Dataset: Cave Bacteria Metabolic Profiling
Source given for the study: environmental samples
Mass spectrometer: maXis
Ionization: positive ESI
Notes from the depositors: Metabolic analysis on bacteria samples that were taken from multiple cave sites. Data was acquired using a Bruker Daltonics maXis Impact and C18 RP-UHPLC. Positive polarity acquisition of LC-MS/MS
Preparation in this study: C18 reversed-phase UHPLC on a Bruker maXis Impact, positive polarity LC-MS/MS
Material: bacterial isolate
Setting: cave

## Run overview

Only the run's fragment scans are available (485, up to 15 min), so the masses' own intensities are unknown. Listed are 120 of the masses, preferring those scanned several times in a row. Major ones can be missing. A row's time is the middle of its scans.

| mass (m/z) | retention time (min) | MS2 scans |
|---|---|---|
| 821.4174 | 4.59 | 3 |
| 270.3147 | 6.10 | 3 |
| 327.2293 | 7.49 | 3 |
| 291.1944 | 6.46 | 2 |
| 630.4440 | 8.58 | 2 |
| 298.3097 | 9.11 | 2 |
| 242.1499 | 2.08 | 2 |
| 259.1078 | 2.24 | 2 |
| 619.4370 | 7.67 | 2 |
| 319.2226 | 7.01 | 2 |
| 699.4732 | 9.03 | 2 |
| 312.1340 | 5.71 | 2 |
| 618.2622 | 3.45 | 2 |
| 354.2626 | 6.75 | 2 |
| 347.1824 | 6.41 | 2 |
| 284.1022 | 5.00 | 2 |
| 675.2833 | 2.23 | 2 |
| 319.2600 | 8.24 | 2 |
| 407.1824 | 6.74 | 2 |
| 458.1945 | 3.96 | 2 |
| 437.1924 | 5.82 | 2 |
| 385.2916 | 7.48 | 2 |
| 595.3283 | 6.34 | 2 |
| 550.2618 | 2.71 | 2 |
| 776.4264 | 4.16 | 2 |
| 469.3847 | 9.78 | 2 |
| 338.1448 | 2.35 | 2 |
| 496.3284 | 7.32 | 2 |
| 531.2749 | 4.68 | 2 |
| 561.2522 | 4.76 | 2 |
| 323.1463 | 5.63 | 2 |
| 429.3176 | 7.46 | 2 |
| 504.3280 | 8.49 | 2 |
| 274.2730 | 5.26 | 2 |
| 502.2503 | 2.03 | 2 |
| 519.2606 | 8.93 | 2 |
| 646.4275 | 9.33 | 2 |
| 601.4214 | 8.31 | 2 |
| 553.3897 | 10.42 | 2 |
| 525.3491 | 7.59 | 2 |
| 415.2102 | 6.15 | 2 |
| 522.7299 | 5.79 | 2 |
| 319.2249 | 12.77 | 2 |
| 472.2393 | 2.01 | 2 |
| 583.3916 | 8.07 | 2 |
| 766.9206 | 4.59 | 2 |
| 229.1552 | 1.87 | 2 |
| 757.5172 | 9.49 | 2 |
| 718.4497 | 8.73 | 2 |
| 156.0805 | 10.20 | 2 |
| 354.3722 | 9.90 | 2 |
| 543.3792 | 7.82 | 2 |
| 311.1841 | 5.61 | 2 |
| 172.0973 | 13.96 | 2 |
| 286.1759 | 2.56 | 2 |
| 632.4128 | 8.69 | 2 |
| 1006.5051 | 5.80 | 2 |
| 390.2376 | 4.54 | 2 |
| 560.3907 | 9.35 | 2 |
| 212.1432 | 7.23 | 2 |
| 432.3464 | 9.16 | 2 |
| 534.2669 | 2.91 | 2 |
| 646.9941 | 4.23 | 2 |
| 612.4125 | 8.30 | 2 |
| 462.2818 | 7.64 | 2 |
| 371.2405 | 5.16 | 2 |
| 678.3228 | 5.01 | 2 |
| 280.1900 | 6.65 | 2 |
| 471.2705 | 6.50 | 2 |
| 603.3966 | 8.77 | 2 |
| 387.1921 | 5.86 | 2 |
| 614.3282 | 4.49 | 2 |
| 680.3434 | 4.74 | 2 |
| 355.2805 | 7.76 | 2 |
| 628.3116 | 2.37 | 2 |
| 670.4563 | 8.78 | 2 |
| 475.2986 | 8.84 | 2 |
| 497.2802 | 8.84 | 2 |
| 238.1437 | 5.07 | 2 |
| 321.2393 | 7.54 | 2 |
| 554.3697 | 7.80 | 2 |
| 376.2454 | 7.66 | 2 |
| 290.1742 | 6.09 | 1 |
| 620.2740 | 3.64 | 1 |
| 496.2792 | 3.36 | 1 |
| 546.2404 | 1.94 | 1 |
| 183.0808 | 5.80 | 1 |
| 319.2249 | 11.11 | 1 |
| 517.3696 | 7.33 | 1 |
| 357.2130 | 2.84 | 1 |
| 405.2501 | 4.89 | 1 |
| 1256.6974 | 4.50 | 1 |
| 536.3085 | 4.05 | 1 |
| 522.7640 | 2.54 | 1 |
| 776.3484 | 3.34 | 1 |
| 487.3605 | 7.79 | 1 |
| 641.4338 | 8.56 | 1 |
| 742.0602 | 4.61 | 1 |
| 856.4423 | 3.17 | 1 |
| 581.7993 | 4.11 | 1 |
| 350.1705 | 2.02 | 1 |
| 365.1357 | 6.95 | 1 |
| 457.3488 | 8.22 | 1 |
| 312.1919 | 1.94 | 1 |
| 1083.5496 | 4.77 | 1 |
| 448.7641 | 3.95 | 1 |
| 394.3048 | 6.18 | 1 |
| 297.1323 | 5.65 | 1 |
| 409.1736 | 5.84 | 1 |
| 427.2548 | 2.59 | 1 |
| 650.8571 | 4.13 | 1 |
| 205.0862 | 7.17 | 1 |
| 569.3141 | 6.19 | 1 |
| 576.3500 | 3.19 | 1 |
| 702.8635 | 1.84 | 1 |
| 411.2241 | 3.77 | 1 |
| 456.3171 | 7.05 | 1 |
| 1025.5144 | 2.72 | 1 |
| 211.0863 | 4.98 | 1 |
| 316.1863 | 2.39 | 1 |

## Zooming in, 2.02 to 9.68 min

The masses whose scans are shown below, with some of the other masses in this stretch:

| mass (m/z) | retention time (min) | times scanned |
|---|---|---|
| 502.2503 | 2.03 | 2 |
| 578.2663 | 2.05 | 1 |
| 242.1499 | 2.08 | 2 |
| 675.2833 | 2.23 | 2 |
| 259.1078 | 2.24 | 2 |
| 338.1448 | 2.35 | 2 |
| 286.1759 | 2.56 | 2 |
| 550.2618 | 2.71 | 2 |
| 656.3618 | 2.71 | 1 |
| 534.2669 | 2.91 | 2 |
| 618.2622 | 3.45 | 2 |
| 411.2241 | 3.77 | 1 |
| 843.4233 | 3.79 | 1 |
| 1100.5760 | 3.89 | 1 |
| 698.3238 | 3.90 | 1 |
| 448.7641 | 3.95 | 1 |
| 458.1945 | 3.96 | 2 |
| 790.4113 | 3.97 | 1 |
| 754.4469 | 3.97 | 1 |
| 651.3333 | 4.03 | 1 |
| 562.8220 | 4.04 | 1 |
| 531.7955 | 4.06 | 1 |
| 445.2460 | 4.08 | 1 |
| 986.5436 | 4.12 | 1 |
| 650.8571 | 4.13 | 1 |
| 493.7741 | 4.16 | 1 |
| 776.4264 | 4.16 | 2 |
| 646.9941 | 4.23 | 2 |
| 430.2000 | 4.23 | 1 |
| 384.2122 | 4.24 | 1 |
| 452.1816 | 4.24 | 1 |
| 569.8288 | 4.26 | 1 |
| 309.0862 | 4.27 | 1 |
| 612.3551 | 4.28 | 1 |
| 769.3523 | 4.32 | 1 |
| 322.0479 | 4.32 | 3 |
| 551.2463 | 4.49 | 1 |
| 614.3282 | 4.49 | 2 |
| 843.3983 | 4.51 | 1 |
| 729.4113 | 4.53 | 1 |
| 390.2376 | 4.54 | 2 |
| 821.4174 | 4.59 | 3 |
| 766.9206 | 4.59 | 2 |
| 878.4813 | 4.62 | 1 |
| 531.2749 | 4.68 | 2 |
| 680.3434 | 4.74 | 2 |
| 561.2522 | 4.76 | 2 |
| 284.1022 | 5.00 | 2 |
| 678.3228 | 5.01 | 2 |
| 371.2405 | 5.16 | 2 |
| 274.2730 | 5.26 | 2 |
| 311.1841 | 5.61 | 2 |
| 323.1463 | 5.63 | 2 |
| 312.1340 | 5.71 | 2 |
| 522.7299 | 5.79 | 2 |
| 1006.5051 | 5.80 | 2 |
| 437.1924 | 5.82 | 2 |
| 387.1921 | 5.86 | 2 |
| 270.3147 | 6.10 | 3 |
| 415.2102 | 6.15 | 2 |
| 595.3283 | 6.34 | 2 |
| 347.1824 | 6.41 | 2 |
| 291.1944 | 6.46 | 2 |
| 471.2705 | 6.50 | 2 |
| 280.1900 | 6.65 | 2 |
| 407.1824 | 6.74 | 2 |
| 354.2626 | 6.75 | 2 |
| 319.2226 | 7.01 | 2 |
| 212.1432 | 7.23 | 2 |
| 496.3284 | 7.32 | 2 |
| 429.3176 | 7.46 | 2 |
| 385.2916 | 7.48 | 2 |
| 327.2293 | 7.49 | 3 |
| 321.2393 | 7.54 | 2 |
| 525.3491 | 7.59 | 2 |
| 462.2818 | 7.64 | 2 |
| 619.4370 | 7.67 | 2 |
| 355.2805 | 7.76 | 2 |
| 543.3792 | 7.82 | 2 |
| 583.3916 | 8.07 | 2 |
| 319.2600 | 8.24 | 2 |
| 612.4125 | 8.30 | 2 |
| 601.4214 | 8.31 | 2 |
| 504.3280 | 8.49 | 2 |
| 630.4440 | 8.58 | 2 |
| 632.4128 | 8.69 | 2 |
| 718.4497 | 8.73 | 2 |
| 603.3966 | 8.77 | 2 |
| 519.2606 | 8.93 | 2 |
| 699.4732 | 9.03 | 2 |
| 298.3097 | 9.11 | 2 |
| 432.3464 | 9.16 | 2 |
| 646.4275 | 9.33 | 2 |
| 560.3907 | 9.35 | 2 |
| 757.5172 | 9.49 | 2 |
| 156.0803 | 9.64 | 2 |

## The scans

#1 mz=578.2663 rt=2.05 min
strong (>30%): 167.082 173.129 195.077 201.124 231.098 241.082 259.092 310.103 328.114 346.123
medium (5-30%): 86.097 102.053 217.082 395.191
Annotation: Small ions: 102.053 C4H8NO2+, 86.097 C5H12N+. Often a marker: 86.097 (leucine or isoleucine immonium); isomers are possible.

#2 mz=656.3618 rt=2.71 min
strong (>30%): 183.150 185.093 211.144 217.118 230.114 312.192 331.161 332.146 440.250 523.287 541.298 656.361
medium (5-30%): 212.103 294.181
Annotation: No confident match or formula.

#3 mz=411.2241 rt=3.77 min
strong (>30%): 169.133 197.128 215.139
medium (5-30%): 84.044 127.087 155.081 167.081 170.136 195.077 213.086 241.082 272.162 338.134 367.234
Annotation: Neutral losses: CO2 to 367.234.

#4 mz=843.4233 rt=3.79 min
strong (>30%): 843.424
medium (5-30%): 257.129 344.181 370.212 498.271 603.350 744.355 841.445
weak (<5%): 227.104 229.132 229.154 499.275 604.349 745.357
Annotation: C38H60N8NaO12+; most likely C38H60N8O12 as [M+Na]+. No structure assigned. This ion alone may not settle the call. Estimated probability 0.79.

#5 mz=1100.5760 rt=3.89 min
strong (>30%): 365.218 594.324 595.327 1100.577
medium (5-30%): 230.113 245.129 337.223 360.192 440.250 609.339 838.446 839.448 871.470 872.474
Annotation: The ion is C55H78N11O13+. Estimated probability 0.98. Likely class: Carboxylic acids and derivatives.

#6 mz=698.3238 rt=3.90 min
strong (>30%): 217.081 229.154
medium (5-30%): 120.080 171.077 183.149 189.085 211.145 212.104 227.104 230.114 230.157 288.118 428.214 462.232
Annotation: Unknown.

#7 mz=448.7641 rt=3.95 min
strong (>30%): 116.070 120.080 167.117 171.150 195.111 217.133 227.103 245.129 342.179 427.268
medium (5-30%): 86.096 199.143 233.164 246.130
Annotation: Small ions: 116.070 C5H10NO2+, 86.096 C5H12N+. Often a marker: 86.096 (leucine or isoleucine immonium); isomers are possible.

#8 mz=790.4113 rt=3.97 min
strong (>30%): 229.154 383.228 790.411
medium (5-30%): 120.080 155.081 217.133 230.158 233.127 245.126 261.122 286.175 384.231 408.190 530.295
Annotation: Likely CCC(C)C(NC(=O)C1CCCN1C(=O)CNC(=O)C1CCCN1C(=O)C(Cc1ccccc1)NC(=O)C1CCCN1C(=O)C(N)Cc1ccc(O)cc1)C(=O)O or a close isomer (C41H55N7O9, [M+H]+). Estimated probability 0.72.

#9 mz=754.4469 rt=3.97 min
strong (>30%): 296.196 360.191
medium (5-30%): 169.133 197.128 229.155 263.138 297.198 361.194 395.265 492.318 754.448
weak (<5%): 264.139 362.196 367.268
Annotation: Fragments: 229.155 C11H21N2O3+, 197.128 C10H17N2O2+, 169.133 C9H17N2O+. C39H60N7O8+; most likely C39H59N7O8 as [M+H]+. No structure assigned. Estimated probability 0.88. Likely class: Polypeptides.
Possible structures for C39H59N7O8 [M+H]+ (probability):
CC(C)C(N)C(=O)N1CCCC1C(=O)NC(C(=O)NC(C(=O)N1CCCC1C(=O)N1CCCC1C(=O)NC(Cc1ccccc1)C(=O)O)C(C)C)C(C)C (in silico) 0.12
none of these 0.88

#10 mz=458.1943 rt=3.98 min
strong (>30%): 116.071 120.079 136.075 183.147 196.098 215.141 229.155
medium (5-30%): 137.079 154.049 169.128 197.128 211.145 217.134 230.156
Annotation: Small ions: 116.071 C5H10NO2+.

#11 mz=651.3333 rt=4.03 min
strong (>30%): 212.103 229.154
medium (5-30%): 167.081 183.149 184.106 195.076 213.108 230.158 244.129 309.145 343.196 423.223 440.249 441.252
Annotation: C30H47N6O10+; most likely C30H46N6O10 as [M+H]+. No structure assigned. A better scan would help confirm this. Estimated probability 0.84.

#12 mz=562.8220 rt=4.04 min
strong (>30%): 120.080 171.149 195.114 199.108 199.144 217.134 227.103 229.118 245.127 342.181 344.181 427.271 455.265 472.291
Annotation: No annotation.

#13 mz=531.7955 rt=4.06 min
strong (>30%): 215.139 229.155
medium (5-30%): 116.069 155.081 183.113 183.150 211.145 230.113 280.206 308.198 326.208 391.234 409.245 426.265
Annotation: Small ions: 116.069 C5H10NO2+.

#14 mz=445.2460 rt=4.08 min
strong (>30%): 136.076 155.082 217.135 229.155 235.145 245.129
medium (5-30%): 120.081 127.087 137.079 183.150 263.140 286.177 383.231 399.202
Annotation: Neutral losses: C2H6O to 399.202.

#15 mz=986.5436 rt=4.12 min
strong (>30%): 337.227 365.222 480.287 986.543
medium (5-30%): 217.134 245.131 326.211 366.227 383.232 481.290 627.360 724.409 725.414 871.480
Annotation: C51H72N9O11+; most likely C51H71N9O11 as [M+H]+. No structure assigned. Estimated probability 0.81. Likely class: Carboxylic acids and derivatives. A better scan would help confirm this.
Possible structures for C51H71N9O11 [M+H]+ (probability):
CCC(C)C(NC(=O)C1CCCN1C(=O)CNC(=O)C1CCCN1C(=O)C(Cc1ccccc1)NC(=O)C1CCCN1C(=O)C(Cc1ccc(O)cc1)NC(=O)C(N)C(C)C)C(=O)N1CCCC1C(=O)O 0.42
CC(C)CC(NC(=O)C1CCCN1C(=O)CNC(=O)C1CCCN1C(=O)C(Cc1ccccc1)NC(=O)C1CCCN1C(=O)C(Cc1ccc(O)cc1)NC(=O)C(N)C(C)C)C(=O)N1CCCC1C(=O)O (in silico) 0.03
none of these 0.55

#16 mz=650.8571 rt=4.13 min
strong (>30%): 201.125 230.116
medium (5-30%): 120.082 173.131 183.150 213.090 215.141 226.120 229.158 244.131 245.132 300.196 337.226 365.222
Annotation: Not annotated.

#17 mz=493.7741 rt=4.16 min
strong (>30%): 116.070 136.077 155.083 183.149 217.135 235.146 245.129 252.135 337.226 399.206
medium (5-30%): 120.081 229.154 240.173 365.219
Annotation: Small ions: 116.070 C5H10NO2+.

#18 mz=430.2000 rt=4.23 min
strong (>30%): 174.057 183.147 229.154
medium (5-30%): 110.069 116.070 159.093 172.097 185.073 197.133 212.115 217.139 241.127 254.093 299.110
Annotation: Tentative composition C19H32N3O6S+. Estimated probability 0.72. Likely class: Carboxylic acids and derivatives. A better scan would help confirm this.

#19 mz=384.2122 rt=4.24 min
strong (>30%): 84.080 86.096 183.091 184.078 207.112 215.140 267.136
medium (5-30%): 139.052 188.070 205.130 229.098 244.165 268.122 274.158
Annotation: Small ions: 86.096 C5H12N+, 84.080 C5H10N+. Often a marker: 86.096 (leucine or isoleucine immonium), 84.080 (lysine or pipecolate immonium); isomers are possible. Ranked ion formulas (unconfirmed): C18H30N3O6+ 0.15.

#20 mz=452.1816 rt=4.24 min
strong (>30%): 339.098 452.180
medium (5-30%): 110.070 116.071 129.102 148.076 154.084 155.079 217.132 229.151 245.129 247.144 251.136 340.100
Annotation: Tentative composition C19H31N3NaO6S+. This ion alone may not settle the call. Estimated probability 0.57.

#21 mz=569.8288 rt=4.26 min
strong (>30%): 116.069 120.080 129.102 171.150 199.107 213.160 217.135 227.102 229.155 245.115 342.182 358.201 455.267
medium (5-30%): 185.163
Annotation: Small ions: 116.069 C5H10NO2+.

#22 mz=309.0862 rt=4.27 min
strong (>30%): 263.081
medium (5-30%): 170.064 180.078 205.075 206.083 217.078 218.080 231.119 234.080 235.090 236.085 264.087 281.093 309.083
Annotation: Neutral losses: CO to 281.093, CH2O2 to 263.081. Assigned product ions: 281.093 C16H13N2O3+, 263.081 C16H11N2O2+, 235.090 C15H11N2O+, 217.078 C15H9N2+, 205.075 C14H9N2+. Likely Flazin, O=C(O)c1cc2c([nH]c3ccccc32)c(-c2ccc(CO)o2)n1 (C17H12N2O4, [M+H]+). Estimated probability 0.76. Likely class: Harmala alkaloids.
Possible structures for C17H12N2O4 [M+H]+ (probability):
Flazin, O=C(O)c1cc2c([nH]c3ccccc32)c(-c2ccc(CO)o2)n1 0.76
none of these 0.24

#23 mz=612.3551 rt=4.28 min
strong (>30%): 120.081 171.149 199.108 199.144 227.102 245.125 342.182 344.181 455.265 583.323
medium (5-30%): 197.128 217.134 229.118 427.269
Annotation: Unknown.

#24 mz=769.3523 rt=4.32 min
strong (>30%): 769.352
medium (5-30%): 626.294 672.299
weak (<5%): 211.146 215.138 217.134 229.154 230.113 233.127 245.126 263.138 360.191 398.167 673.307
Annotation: C39H50N6NaO9+; most likely C39H50N6O9 as [M+Na]+. No structure assigned. This ion alone may not settle the call. Estimated probability 0.83.

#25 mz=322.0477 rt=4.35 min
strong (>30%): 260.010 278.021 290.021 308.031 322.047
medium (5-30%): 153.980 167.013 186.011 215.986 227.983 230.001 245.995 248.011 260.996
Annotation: Neutral losses: CH4O to 290.021. Ranked ion formulas (unconfirmed): C13H12N3O5S+ 0.32.

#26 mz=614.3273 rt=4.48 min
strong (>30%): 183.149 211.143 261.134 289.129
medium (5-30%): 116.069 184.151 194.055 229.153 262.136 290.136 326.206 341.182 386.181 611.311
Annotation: Peaks explained: 229.153 C11H21N2O3+, 194.055 C8H8N3O3+, 183.149 C10H19N2O+. Tentative composition C30H44N7O7+. Estimated probability 0.57.

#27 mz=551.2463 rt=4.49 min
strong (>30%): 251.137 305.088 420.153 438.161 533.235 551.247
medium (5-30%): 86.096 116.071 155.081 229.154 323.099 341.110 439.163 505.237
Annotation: Neutral losses: H2O to 533.235, CH2O2 to 505.237. C27H36N4NaO7+; most likely C27H36N4O7 as [M+Na]+. No structure assigned. A better scan would help confirm this. Estimated probability 0.78.

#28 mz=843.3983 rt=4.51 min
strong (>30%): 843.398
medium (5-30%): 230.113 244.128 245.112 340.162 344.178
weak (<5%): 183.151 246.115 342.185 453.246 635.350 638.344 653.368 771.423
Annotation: C41H56N8NaO10+; most likely C41H56N8O10 as [M+Na]+. No structure assigned. This ion alone may not settle the call. Estimated probability 0.75.

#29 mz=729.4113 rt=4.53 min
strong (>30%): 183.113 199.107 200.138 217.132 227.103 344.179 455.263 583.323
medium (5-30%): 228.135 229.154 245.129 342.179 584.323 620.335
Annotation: Unassigned.

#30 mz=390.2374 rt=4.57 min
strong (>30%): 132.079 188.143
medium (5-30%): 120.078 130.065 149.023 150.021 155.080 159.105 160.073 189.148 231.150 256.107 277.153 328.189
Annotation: Tentative composition C21H32N3O4+. A better scan would help confirm this. Estimated probability 0.76.

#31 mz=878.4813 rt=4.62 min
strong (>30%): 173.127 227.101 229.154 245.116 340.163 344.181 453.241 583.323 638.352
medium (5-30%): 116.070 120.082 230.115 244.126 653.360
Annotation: Small ions: 116.070 C5H10NO2+.

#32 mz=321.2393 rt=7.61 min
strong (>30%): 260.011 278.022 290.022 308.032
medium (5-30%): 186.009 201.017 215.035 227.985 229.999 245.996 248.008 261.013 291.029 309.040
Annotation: Tentative composition C20H33O3+. A better scan would help confirm this. Much of the strong signal is not assigned to this ion.

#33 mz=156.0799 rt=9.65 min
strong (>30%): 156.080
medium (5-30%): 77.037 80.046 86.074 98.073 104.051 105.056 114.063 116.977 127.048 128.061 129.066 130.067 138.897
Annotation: Peaks explained: 130.067 C9H8N+, 104.051 C7H6N+. Tentative composition C11H10N+.

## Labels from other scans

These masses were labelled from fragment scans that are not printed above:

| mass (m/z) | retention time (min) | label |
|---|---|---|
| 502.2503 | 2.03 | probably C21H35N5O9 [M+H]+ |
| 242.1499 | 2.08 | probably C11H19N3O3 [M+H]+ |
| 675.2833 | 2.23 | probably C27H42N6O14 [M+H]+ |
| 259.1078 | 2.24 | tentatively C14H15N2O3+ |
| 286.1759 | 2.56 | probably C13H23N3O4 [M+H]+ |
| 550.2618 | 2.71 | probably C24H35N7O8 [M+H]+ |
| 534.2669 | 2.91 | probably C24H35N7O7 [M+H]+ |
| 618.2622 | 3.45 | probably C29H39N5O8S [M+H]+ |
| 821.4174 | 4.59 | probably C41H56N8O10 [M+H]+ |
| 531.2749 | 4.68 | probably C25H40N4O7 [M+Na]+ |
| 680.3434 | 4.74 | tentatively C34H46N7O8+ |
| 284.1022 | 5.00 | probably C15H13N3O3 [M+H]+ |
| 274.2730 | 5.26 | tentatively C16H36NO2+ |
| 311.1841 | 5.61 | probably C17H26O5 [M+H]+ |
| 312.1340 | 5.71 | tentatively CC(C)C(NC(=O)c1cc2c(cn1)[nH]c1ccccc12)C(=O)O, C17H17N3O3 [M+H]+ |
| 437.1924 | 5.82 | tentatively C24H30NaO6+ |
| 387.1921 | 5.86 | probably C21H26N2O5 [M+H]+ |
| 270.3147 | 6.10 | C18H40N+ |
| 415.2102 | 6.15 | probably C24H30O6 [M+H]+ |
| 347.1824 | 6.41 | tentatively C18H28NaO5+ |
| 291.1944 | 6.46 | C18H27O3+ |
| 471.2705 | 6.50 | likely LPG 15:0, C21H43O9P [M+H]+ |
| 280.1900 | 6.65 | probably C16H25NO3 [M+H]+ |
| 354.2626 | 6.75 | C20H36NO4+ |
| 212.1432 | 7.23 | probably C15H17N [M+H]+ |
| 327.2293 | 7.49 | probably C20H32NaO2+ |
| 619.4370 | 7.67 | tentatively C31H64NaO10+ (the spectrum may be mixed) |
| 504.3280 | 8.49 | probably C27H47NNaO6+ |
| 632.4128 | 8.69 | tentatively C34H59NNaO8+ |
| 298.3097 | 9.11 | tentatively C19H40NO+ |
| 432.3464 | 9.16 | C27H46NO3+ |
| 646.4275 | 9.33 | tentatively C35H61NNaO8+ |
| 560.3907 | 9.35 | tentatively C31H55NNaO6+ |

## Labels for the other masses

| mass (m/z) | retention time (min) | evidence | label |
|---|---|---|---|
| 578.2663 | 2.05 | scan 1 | unknown |
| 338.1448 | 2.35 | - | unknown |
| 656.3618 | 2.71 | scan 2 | unknown |
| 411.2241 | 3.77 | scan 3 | unknown |
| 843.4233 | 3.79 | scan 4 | probably C38H60N8O12 [M+Na]+ |
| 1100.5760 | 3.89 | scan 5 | C55H78N11O13+ |
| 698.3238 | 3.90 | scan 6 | unknown |
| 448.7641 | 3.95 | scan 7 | unknown |
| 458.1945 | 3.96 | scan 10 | unknown |
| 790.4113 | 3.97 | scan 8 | likely CCC(C)C(NC(=O)C1CCCN1C(=O)CNC(=O)C1CCCN1C(=O)C(Cc1ccccc1)NC(=O)C1CCCN1C(=O)C(N)Cc1ccc(O)cc1)C(=O)O or an isomer, C41H55N7O9 [M+H]+ |
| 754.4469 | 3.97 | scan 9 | probably C39H59N7O8 [M+H]+ |
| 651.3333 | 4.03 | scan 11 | probably C30H46N6O10 [M+H]+ |
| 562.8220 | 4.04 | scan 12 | unknown |
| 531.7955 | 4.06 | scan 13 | unknown |
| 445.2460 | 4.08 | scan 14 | unknown |
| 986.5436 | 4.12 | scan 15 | probably C51H71N9O11 [M+H]+ |
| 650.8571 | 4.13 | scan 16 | unknown |
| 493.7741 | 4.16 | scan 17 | unknown |
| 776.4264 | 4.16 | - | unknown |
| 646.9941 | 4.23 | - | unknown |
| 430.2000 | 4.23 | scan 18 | tentatively C19H32N3O6S+ |
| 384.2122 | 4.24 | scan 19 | unknown |
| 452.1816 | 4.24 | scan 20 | tentatively C19H31N3NaO6S+ |
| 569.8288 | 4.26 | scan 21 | unknown |
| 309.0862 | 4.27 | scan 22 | likely Flazin, C17H12N2O4 [M+H]+ |
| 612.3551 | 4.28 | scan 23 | unknown |
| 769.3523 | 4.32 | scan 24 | probably C39H50N6O9 [M+Na]+ |
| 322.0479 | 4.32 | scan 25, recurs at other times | unknown (perhaps background, or a peak's tail) |
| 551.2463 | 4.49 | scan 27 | probably C27H36N4O7 [M+Na]+ |
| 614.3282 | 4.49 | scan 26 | tentatively C30H44N7O7+ |
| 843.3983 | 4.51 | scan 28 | probably C41H56N8O10 [M+Na]+ |
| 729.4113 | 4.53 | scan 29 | unknown |
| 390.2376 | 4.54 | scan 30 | tentatively C21H32N3O4+ |
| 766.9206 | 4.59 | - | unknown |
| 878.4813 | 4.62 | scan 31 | unknown |
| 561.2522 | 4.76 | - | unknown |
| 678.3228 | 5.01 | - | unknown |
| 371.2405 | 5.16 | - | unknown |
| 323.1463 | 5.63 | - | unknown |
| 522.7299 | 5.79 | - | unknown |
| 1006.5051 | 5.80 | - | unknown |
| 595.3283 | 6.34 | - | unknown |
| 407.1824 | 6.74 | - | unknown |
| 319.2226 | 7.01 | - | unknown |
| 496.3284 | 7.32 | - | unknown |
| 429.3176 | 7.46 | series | likely an ethoxylated polymer, in a series 44.026 Da apart in neutral mass |
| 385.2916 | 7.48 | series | likely an ethoxylated polymer, in a series 44.026 Da apart in neutral mass |
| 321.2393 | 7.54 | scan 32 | tentatively C20H33O3+ (the spectrum may be mixed) |
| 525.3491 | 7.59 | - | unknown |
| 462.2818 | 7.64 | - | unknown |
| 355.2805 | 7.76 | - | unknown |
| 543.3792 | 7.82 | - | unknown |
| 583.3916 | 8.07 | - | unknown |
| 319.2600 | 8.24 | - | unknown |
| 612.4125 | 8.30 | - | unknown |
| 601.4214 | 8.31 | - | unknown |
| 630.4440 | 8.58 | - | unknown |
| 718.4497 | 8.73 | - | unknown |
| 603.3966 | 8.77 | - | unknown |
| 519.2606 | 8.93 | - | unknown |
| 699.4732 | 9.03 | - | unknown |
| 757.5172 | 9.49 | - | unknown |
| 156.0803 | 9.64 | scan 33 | tentatively C11H10N+ |